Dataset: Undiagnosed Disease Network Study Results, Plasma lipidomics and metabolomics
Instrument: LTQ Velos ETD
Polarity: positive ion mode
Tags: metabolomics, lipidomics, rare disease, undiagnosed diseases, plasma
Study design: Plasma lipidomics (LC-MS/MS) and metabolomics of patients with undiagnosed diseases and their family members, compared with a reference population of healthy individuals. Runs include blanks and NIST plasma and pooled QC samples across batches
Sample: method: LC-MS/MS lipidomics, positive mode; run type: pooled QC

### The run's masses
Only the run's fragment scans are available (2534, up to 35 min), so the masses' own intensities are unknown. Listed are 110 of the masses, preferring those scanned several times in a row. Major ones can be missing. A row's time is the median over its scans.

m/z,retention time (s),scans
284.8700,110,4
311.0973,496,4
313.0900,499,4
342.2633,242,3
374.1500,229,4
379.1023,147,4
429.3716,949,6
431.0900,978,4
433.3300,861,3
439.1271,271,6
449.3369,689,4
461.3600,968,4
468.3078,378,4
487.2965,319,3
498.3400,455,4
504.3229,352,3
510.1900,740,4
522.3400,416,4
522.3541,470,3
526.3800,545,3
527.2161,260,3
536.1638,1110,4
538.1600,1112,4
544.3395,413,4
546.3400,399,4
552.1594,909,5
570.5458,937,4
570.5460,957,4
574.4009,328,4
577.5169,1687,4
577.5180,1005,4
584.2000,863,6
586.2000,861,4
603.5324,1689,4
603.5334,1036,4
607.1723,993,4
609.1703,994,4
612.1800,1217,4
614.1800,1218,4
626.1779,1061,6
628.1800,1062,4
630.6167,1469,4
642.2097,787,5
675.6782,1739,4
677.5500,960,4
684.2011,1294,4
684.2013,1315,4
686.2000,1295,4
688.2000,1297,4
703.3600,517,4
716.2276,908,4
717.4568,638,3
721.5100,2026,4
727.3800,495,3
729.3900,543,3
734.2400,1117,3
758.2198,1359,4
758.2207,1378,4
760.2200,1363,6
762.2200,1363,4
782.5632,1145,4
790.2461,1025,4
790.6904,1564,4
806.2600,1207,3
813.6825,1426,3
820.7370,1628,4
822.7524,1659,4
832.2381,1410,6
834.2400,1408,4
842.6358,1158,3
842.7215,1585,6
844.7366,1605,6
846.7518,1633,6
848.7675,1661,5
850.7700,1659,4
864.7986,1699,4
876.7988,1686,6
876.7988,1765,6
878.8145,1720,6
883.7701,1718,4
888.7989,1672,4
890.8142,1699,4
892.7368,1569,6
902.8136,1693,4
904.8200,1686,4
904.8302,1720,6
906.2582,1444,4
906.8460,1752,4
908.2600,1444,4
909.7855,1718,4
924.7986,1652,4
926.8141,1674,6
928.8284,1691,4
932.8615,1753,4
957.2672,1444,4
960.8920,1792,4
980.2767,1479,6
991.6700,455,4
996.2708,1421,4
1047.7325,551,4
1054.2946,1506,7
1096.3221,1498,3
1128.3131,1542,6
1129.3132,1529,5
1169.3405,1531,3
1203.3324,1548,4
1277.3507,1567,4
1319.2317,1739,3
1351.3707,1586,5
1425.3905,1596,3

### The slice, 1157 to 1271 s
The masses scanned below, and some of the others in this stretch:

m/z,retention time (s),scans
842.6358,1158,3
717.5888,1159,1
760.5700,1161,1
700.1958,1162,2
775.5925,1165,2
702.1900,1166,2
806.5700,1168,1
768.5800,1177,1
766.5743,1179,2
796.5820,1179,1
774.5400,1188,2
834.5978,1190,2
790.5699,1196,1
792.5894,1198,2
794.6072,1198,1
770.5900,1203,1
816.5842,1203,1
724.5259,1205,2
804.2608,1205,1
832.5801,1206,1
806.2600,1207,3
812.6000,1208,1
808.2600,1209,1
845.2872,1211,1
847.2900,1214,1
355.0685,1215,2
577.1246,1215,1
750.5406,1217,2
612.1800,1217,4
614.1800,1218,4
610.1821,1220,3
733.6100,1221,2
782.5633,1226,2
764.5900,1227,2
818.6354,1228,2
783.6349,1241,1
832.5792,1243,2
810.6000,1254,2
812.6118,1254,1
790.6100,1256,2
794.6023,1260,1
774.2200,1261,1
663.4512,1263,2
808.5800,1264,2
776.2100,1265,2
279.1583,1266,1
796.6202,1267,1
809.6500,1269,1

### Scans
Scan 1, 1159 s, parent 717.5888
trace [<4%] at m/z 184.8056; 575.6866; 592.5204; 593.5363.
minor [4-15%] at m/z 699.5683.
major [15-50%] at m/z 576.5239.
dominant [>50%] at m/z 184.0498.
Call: Best ion formula, uncertain: C40H82N2O6P+. Confidence 0.80.

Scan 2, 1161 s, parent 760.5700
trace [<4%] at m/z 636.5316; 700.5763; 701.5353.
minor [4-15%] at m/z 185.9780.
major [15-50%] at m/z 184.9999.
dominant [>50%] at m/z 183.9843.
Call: Best ion formula, uncertain: C45H78NO8+. A better scan would help confirm this. Some main peaks are unassigned, so the spectrum may be mixed.

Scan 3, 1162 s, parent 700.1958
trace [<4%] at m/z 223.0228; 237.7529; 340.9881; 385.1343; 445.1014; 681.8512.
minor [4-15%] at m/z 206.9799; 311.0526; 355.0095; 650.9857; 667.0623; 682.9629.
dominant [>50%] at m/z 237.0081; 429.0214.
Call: Likely siloxane background ion. A better scan would help confirm this. Confidence 0.93.

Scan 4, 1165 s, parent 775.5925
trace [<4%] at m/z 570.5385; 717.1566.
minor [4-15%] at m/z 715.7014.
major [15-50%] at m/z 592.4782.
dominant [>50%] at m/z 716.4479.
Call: Best ion formula, uncertain: C42H84N2O8P+. A better scan would help confirm this. Some main peaks are unassigned, so the spectrum may be mixed.

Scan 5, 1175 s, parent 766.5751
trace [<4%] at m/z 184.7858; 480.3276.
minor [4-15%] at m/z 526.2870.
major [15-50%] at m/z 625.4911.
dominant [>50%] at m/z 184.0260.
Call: Best ion formula, uncertain: C44H81NO7P+. A better scan would help confirm this. Some main peaks are unassigned, so the spectrum may be mixed.

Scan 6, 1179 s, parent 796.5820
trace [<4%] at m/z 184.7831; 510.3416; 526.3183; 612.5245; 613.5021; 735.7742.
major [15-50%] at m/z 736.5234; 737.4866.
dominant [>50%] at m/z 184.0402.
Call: Best ion formula, uncertain: C45H83NO8P+. A better scan would help confirm this.

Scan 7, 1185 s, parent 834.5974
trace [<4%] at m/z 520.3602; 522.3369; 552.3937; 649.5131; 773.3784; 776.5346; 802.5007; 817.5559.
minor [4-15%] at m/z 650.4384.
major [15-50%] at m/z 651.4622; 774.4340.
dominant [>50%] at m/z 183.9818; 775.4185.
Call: Best ion formula, uncertain: C48H85NO8P+. A better scan would help confirm this. Some main peaks are unassigned, so the spectrum may be mixed.

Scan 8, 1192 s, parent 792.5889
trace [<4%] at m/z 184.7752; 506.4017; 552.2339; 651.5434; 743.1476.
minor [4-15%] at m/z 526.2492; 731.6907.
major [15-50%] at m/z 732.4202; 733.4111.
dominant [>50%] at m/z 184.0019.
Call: Tentatively the lipid PC 38:4 (C46H84NO8P, [M+H-H2O]+). A better scan would help confirm this. Confidence 0.64.

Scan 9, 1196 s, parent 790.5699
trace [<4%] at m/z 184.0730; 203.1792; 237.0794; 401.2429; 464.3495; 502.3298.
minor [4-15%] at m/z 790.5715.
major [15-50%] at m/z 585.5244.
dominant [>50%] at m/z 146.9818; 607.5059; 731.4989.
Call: Ion C44H82NNaO7P+, likely [M+Na]+ of C44H82NO7P; structure open. Confidence 0.75. Likely class: Glycerophospholipids.
Fragment ions:
146.9818: C2H5NaO4P+
585.5244: C39H69O3+
731.4989: C41H73NaO7P+
790.5715: C44H82NNaO7P+ precursor

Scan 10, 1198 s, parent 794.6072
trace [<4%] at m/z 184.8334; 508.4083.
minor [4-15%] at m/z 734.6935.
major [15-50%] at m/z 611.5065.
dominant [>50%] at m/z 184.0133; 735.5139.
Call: Tentatively the lipid PC 38:3 (C46H86NO8P, [M+H-H2O]+). A better scan would help confirm this. Confidence 0.66.
Fragment ions:
611.5065: C43H65NO+•

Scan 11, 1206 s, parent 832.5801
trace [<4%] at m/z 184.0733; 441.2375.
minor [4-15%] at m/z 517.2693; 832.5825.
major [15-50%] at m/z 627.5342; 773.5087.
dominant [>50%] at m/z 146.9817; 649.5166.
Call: Tentatively the lipid PC 38:4 (C46H84NO8P, [M+Na]+). Confidence 0.50.
Fragment ions:
146.9817: C2H5NaO4P+
517.2693: C27H43NaO6P+
773.5087: C43H75NaO8P+
832.5825: C46H84NNaO8P+ precursor

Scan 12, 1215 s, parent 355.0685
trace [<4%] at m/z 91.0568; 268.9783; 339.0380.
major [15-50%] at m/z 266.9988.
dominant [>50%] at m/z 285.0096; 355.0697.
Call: Likely siloxane background ion. Confidence 0.95.

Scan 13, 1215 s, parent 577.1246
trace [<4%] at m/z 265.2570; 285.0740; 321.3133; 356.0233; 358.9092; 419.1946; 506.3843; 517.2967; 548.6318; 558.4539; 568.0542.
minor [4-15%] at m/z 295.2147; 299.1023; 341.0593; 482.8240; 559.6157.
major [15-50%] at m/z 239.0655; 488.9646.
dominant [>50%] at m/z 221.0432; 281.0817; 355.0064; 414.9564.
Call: Likely siloxane background ion. A better scan would help confirm this. Confidence 0.93.

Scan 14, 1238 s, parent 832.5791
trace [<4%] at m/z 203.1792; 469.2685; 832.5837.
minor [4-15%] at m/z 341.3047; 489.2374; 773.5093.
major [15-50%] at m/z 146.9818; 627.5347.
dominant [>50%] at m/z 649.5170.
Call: Tentatively the lipid PC 38:4 (C46H84NO8P, [M+Na]+). Confidence 0.50.
Fragment ions:
146.9818: C2H5NaO4P+
341.3047: C21H41O3+
489.2374: C25H39NaO6P+
627.5347: C41H71O4+
773.5093: C43H75NaO8P+
832.5837: C46H84NNaO8P+ precursor

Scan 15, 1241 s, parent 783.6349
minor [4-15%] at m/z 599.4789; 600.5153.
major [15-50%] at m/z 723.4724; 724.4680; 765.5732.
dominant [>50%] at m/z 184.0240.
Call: Best ion formula, uncertain: C45H88N2O6P+. A better scan would help confirm this.

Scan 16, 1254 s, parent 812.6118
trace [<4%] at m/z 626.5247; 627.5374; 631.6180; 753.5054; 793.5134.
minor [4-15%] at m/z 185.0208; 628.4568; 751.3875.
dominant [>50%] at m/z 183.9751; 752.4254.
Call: Best ion formula, uncertain: C46H87NO8P+. A better scan would help confirm this.

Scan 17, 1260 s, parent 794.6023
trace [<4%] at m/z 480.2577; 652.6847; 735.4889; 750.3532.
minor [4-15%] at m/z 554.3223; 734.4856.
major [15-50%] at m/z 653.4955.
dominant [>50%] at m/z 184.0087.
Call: Best ion formula, uncertain: C46H85NO7P+. A better scan would help confirm this.

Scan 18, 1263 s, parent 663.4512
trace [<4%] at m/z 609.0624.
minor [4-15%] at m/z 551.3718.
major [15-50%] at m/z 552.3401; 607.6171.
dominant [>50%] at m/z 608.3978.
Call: Likely Tris(2,4-di-tert-butylphenyl)phosphate, CC(C)(C)c1ccc(OP(=O)(Oc2ccc(C(C)(C)C)cc2C(C)(C)C)Oc2ccc(C(C)(C)C)cc2C(C)(C)C)c(C(C)(C)C)c1 (C42H63O4P, [M+H]+). Confidence 0.78. Likely class: Organic phosphoric acids and derivatives. A better scan would help confirm this.
Chance of each structure for C42H63O4P [M+H]+:
0.78 Tris(2,4-di-tert-butylphenyl)phosphate, CC(C)(C)c1ccc(OP(=O)(Oc2ccc(C(C)(C)C)cc2C(C)(C)C)Oc2ccc(C(C)(C)C)cc2C(C)(C)C)c(C(C)(C)C)c1
0.22 not listed
Fragment ions:
608.3978: C38H57O4P+•

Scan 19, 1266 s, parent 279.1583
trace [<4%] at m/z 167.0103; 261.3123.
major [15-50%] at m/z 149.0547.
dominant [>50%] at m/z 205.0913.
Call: Best ion formula, uncertain: C16H23O4+. Some main peaks are unassigned, so the spectrum may be mixed.

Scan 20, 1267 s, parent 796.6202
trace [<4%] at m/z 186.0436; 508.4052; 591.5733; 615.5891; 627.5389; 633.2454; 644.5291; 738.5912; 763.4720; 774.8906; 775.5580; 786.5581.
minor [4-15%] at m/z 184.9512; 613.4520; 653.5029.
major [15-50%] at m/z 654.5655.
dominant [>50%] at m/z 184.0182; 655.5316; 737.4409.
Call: Best ion formula, uncertain: C46H87NO7P+. A better scan would help confirm this. Some main peaks are unassigned, so the spectrum may be mixed.

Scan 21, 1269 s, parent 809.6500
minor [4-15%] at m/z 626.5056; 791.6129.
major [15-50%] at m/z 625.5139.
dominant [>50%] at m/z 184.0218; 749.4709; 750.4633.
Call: Best ion formula, uncertain: C47H90N2O6P+. A better scan would help confirm this. Some main peaks are unassigned, so the spectrum may be mixed.

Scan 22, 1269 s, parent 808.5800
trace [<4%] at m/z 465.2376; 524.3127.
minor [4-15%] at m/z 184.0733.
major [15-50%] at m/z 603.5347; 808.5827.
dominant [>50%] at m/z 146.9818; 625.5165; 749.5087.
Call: Best ion formula, uncertain: C44H84NNaO8P+. Confidence 0.64.
Fragment ions:
146.9818: C2H5NaO4P+
603.5347: C39H71O4+
749.5087: C41H75NaO8P+
808.5827: C44H84NNaO8P+ precursor

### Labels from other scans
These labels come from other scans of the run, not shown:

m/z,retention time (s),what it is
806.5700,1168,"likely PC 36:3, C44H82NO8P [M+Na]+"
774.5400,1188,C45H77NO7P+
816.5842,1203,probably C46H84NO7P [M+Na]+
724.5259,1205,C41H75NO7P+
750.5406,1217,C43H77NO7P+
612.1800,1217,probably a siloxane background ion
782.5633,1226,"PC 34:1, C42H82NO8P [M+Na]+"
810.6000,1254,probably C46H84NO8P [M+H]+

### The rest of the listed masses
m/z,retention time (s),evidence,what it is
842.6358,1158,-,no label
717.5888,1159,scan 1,tentatively C40H82N2O6P+
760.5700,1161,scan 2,tentatively C45H78NO8+ (the spectrum may be mixed)
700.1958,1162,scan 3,probably a siloxane background ion
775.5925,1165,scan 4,tentatively C42H84N2O8P+ (the spectrum may be mixed)
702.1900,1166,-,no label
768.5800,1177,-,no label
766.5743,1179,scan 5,tentatively C44H81NO7P+ (the spectrum may be mixed)
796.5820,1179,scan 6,tentatively C45H83NO8P+
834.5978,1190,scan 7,tentatively C48H85NO8P+ (the spectrum may be mixed)
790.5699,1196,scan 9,probably C44H82NO7P [M+Na]+
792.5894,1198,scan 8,"tentatively PC 38:4, C46H84NO8P [M+H-H2O]+"
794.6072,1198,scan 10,"tentatively PC 38:3, C46H86NO8P [M+H-H2O]+"
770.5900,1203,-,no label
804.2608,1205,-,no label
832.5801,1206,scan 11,"tentatively PC 38:4, C46H84NO8P [M+Na]+"
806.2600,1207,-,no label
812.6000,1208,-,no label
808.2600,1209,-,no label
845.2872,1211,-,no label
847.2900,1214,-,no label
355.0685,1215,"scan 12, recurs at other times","probably a siloxane background ion (perhaps background, or a peak's tail)"
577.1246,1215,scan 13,probably a siloxane background ion
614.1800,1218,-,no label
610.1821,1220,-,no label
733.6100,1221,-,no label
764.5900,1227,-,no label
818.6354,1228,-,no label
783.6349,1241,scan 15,tentatively C45H88N2O6P+
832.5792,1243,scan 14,"tentatively PC 38:4, C46H84NO8P [M+Na]+"
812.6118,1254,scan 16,tentatively C46H87NO8P+
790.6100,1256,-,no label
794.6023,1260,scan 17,tentatively C46H85NO7P+
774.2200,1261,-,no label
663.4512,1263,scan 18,"likely Tris(2,4-di-tert-butylphenyl)phosphate, C42H63O4P [M+H]+, usually a lab contaminant"
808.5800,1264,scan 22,tentatively C44H84NNaO8P+
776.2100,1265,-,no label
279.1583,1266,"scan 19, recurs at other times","tentatively C16H23O4+ (the spectrum may be mixed) (perhaps background, or a peak's tail)"
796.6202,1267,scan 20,tentatively C46H87NO7P+ (the spectrum may be mixed)
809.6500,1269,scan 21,tentatively C47H90N2O6P+ (the spectrum may be mixed)